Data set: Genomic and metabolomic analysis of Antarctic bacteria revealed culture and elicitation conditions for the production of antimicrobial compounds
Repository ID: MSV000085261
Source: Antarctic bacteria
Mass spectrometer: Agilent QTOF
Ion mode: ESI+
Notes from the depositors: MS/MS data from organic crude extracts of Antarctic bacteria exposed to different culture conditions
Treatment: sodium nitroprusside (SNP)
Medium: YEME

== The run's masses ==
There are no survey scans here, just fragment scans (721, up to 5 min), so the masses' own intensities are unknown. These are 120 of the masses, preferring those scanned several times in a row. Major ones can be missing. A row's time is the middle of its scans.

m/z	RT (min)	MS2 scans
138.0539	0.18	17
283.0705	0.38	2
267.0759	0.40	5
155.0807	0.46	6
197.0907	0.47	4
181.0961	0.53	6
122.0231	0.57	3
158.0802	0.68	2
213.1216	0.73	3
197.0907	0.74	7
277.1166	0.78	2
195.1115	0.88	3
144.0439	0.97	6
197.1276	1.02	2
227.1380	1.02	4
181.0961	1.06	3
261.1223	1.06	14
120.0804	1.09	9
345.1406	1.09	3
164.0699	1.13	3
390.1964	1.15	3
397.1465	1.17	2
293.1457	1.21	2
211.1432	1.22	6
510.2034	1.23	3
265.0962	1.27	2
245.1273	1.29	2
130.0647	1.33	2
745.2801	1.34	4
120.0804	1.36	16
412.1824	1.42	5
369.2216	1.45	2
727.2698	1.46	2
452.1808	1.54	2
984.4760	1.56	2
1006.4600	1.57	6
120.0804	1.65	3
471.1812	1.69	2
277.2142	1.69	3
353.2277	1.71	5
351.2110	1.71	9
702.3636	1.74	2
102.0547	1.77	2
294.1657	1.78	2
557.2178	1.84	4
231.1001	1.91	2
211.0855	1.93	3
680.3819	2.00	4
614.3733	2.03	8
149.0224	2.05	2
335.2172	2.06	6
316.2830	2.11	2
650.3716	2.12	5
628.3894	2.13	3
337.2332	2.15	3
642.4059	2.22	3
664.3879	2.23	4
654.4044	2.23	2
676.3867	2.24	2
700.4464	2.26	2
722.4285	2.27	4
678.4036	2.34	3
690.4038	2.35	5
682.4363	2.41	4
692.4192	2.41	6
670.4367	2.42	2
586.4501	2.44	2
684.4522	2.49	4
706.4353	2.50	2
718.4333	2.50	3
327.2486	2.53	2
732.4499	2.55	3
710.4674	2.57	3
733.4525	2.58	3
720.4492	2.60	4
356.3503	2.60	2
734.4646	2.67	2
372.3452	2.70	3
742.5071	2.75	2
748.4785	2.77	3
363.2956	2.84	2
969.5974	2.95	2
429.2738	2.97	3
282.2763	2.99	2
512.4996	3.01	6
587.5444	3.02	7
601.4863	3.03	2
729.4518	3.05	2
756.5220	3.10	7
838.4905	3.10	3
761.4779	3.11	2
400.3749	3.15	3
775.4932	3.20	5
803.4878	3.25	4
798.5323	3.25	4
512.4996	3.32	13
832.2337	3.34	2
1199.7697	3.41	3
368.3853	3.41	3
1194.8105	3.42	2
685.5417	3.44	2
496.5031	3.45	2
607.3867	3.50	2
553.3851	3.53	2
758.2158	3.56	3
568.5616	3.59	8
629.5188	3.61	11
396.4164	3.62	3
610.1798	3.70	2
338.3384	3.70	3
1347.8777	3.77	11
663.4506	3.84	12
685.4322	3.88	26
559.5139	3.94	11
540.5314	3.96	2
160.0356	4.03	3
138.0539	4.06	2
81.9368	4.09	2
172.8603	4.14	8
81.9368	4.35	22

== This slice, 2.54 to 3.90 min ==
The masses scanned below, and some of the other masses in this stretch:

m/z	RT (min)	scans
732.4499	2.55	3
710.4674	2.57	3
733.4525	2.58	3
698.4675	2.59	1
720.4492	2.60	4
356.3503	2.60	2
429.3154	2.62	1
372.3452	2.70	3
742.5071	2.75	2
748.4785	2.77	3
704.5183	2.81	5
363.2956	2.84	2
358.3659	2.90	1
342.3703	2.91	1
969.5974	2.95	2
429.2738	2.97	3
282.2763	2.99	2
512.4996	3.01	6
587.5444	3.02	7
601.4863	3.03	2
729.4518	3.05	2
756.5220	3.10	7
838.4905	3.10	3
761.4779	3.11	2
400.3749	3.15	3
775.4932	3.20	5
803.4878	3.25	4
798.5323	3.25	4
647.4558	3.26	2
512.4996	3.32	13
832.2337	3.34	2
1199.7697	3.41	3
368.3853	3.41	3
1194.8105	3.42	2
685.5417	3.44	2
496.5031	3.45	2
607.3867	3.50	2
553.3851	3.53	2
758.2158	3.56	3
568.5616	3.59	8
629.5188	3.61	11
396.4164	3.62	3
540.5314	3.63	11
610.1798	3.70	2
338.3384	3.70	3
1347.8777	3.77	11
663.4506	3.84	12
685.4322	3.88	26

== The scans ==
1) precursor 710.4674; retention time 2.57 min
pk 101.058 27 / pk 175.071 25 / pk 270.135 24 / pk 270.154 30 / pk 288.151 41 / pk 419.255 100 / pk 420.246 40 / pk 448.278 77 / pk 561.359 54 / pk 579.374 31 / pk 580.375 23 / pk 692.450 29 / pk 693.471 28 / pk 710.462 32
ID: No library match. No confident formula.

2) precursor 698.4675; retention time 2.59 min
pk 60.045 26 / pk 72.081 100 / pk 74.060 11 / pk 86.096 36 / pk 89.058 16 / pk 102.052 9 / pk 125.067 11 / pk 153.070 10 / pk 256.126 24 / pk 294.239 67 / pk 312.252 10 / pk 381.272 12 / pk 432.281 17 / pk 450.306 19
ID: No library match. No confident formula. Small ions: 89.058 C4H9O2+, 86.096 C5H12N+, 74.060 C3H8NO+, 72.081 C4H10N+, 60.045 C2H6NO+. Often a marker: 89.058 (polyethylene glycol unit), 86.096 (leucine or isoleucine immonium); isomers are possible.

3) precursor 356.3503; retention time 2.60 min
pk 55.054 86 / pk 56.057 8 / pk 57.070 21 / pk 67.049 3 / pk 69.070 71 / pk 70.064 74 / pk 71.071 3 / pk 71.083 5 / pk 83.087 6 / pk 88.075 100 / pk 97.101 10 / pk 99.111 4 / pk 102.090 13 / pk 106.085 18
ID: Likely n-oleyldiethanolamine, CCCCCCCCC=CCCCCCCCCN(CCO)CCO or a close isomer (C22H45NO2, [M+H]+). (p = 0.70).
Peak assignments: 106.085 C4H12NO2+ | 102.090 C5H12NO+ | 97.101 C7H13+ | 88.075 C4H10NO+ | 70.064 C4H8N+ | 69.070 C5H9+ | 57.070 C4H9+ | 55.054 C4H7+

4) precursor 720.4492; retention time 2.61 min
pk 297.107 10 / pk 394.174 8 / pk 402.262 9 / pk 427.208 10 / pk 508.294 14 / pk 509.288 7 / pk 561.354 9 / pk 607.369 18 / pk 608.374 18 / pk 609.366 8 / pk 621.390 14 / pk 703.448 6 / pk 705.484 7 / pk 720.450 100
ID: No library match. No confident formula.

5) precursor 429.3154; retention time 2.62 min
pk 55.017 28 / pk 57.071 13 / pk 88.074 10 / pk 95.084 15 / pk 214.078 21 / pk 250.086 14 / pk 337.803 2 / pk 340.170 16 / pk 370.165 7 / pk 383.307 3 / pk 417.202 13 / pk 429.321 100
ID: The ion is C22H46NaO6+. Another ion of the same compound would help confirm this.

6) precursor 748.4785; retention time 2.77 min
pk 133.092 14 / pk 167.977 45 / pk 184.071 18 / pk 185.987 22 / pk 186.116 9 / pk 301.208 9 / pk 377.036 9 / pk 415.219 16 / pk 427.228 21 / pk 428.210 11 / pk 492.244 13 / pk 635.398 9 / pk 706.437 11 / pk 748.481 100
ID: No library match. No confident formula. Mass differences fit C3H6 to 706.437.

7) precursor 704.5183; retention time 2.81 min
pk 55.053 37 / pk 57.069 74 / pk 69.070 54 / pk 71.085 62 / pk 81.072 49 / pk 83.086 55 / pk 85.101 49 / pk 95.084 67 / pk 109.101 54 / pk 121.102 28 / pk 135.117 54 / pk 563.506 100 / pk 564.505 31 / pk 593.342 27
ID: phosphatidylethanolamine; PE 33:1; C38H74NO8P; [M+H]+.
Peak assignments: 564.505 C32H71NO4P+ | 563.506 C36H67O4+ | 135.117 C10H15+ | 121.102 C9H13+ | 109.101 C8H13+ | 95.084 C7H11+ | 85.101 C6H13+ | 83.086 C6H11+ | 71.085 C5H11+ | 69.070 C5H9+ | 57.069 C4H9+ | 55.053 C4H7+

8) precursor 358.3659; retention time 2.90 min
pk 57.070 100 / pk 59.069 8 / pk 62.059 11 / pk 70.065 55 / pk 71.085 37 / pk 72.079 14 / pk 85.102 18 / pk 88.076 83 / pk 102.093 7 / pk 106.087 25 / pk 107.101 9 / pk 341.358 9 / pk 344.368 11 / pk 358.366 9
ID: The ion is C22H48NO2+. (p = 1.00).
Peak assignments: 358.366 C22H48NO2+ (precursor) | 85.102 C6H13+ | 71.085 C5H11+ | 57.070 C4H9+

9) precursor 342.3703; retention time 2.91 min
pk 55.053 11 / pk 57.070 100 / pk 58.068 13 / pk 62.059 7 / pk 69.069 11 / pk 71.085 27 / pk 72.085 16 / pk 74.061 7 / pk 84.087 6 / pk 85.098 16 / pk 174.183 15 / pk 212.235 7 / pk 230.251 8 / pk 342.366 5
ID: Ion C22H48NO+, likely [M+H]+ of C22H47NO; structure open. (p = 0.72).
Peak assignments: 212.235 C14H30N+ | 174.183 C10H24NO+ | 74.061 C3H8NO+ | 71.085 C5H11+ | 69.069 C5H9+ | 62.059 C2H8NO+ | 57.070 C4H9+ | 55.053 C4H7+

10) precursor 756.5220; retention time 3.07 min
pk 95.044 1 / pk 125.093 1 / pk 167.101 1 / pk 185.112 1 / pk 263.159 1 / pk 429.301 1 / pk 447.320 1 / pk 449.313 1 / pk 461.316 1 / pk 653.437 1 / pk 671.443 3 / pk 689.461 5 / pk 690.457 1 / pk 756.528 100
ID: The ion is C41H74NO11+. (p = 0.98).
Peak assignments: 756.528 C41H74NO11+ (precursor) | 690.457 C39H64NO9+ | 689.461 C40H65O9+ | 671.443 C40H63O8+ | 653.437 C40H61O7+

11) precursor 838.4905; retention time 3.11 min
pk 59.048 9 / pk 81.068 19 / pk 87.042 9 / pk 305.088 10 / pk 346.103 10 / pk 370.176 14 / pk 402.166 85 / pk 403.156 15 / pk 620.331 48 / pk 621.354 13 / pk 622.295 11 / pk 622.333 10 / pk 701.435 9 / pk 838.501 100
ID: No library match. No confident formula. Small ions: 87.042 C4H7O2+, 59.048 C3H7O+.

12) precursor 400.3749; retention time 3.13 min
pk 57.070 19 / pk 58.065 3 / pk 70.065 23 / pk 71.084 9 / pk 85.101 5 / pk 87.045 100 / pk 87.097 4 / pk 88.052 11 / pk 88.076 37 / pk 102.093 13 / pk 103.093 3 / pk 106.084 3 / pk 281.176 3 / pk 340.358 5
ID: The ion is C24H50NO3+. (p = 0.97).
Peak assignments: 340.358 C22H46NO+ loss of C2H4O2 | 88.076 C4H10NO+ | 87.045 C4H7O2+ | 85.101 C6H13+ | 71.084 C5H11+ | 70.065 C4H8N+ | 57.070 C4H9+
Ranked candidates for C24H49NO3 [M+H]+: 0.45 2-[2-hydroxyethyl(octadecyl)amino]ethyl acetate, CCCCCCCCCCCCCCCCCCN(CCO)CCOC(C)=O | 0.55 not listed

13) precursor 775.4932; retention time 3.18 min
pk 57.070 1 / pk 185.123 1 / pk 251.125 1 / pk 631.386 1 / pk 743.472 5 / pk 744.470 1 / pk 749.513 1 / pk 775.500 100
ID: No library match. No confident formula. Mass differences fit CH4O to 743.472. Small ions: 57.070 C4H9+.

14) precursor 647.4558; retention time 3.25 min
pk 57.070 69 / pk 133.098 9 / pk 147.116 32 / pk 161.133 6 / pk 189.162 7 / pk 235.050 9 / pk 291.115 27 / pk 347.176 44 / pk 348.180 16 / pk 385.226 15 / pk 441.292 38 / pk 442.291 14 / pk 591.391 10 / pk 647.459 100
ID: Ion C42H64O3P+, likely [M+H]+ of C42H63O3P; structure open. (p = 0.92). Likely class: Benzene and substituted derivatives.
Peak assignments: 647.459 C42H64O3P+ (precursor) | 591.391 C38H56O3P+ loss of C4H8 | 235.050 C12H12O3P+ | 189.162 C14H21+ | 161.133 C12H17+ | 147.116 C11H15+ | 57.070 C4H9+

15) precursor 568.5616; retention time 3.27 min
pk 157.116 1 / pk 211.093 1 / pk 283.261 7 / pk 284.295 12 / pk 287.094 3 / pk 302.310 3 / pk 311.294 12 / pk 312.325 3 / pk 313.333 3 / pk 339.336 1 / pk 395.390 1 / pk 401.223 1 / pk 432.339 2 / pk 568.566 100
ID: The ion is C36H74NO3+. (p = 0.99). Likely class: Fatty Acyls.
Peak assignments: 568.566 C36H74NO3+ (precursor) | 395.390 C26H51O2+ | 312.325 C20H42NO+ | 311.294 C20H39O2+ | 284.295 C18H38NO+ | 283.261 C18H35O2+

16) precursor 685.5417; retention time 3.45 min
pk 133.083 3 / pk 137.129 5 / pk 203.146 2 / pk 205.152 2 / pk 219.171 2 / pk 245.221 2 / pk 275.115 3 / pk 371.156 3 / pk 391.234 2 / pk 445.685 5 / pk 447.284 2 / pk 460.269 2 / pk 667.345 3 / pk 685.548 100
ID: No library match. No confident formula.

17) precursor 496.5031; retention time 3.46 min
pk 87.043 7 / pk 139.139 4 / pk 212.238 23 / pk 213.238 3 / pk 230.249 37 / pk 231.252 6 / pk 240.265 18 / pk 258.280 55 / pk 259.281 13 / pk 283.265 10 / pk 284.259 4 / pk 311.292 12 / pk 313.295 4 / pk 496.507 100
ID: Best ion formula, uncertain: C32H66NO2+. (p = 0.51).
Peak assignments: 496.507 C32H66NO2+ (precursor) | 311.292 C20H39O2+ | 284.259 C17H34NO2+ | 283.265 C18H35O2+ | 258.280 C16H36NO+ | 230.249 C14H32NO+ | 212.238 C14H30N+ | 87.043 C4H7O2+

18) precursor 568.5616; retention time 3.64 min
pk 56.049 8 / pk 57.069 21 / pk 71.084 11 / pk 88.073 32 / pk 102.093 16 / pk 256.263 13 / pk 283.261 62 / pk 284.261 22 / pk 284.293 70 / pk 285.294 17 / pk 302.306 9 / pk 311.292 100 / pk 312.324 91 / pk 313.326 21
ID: The ion is C36H74NO3+. (p = 0.99).
Peak assignments: 312.324 C20H42NO+ | 311.292 C20H39O2+ | 302.306 C18H40NO2+ | 284.293 C18H38NO+ | 283.261 C18H35O2+ | 256.263 C16H34NO+ | 71.084 C5H11+ | 57.069 C4H9+

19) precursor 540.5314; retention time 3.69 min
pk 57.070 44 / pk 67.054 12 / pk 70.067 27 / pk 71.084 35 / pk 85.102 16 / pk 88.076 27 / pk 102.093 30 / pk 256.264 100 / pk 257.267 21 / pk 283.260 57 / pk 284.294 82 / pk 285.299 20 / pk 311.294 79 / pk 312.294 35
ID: The ion is C34H70NO3+. (p = 0.99).
Peak assignments: 311.294 C20H39O2+ | 284.294 C18H38NO+ | 283.260 C18H35O2+ | 256.264 C16H34NO+ | 88.076 C4H10NO+ | 85.102 C6H13+ | 71.084 C5H11+ | 67.054 C5H7+ | 57.070 C4H9+

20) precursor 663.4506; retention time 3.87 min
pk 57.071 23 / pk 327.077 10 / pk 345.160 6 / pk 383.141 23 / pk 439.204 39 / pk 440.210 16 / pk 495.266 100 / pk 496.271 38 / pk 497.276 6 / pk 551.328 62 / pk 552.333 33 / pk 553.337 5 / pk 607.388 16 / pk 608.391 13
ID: Neutral formula C42H63O4P ([M+H]+); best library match Tris(2,4-di-tert-butylphenyl)phosphate, SMILES CC(C)(C)c1ccc(OP(=O)(Oc2ccc(C(C)(C)C)cc2C(C)(C)C)Oc2ccc(C(C)(C)C)cc2C(C)(C)C)c(C(C)(C)C)c1.
Peak assignments: 607.388 C38H56O4P+ loss of C4H8 | 551.328 C34H48O4P+ | 495.266 C30H40O4P+ | 439.204 C26H32O4P+ | 383.141 C22H24O4P+

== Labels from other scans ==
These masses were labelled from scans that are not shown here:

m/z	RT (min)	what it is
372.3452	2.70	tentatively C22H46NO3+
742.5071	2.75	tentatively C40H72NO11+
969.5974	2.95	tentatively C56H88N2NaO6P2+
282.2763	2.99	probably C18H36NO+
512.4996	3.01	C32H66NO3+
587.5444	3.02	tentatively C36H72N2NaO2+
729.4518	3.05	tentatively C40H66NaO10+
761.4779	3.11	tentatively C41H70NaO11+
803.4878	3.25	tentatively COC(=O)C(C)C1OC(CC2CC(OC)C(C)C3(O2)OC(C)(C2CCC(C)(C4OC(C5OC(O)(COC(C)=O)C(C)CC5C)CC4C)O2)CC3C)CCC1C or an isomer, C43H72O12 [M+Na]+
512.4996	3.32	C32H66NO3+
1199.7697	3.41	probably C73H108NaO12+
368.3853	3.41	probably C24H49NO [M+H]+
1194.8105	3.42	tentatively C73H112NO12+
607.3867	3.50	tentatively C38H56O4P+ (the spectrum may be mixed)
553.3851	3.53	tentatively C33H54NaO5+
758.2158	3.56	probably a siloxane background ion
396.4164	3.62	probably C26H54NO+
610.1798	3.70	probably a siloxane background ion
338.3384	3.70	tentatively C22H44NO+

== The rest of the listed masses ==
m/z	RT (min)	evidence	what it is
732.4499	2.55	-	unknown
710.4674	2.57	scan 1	unknown
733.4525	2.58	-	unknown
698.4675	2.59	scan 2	unknown
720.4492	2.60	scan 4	unknown
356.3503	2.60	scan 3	likely n-oleyldiethanolamine or an isomer, C22H45NO2 [M+H]+, usually a lab contaminant
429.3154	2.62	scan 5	probably C22H46NaO6+
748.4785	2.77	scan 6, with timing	probably [M+2Na-H]+ of the molecule that gives 704.5183 (PE 33:1)
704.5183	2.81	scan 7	PE 33:1, C38H74NO8P [M+H]+
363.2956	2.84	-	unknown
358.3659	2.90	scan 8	C22H48NO2+
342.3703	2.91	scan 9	probably C22H47NO [M+H]+
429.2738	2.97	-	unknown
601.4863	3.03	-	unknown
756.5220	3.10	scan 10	C41H74NO11+
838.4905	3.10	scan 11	unknown
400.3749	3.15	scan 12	C24H50NO3+
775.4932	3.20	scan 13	unknown
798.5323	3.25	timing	probably [M+NH4]+ of the molecule that gives 803.4878 (C43H72O12)
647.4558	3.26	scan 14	probably C42H63O3P [M+H]+
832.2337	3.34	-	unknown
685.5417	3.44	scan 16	unknown
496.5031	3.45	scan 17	tentatively C32H66NO2+
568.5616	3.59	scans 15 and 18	C36H74NO3+
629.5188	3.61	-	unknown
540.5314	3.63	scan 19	C34H70NO3+
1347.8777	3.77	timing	probably [2M+Na]+ of the molecule that gives 663.4506 (putatively Tris(2,4-di-tert-butylphenyl)phosphate), usually a lab contaminant
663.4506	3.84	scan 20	putatively Tris(2,4-di-tert-butylphenyl)phosphate, C42H63O4P [M+H]+, usually a lab contaminant
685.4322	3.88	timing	probably [M+Na]+ of the molecule that gives 663.4506 (putatively Tris(2,4-di-tert-butylphenyl)phosphate), usually a lab contaminant

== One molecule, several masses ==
- At 2.81 min, 2 masses probably come from one molecule, PE 33:1 (C38H74NO8P): 704.5183 [M+H]+ and 748.4785 [M+2Na-H]+.
- At 3.25 min, 2 masses probably come from one molecule, tentatively COC(=O)C(C)C1OC(CC2CC(OC)C(C)C3(O2)OC(C)(C2CCC(C)(C4OC(C5OC(O)(COC(C)=O)C(C)CC5C)CC4C)O2)CC3C)CCC1C or an isomer (C43H72O12): 803.4878 [M+Na]+ and 798.5323 [M+NH4]+.
- At 3.84 min, 3 masses probably come from one molecule, putatively Tris(2,4-di-tert-butylphenyl)phosphate (C42H63O4P), usually a lab contaminant: 663.4506 [M+H]+, 685.4322 [M+Na]+ and 1347.8777 [2M+Na]+.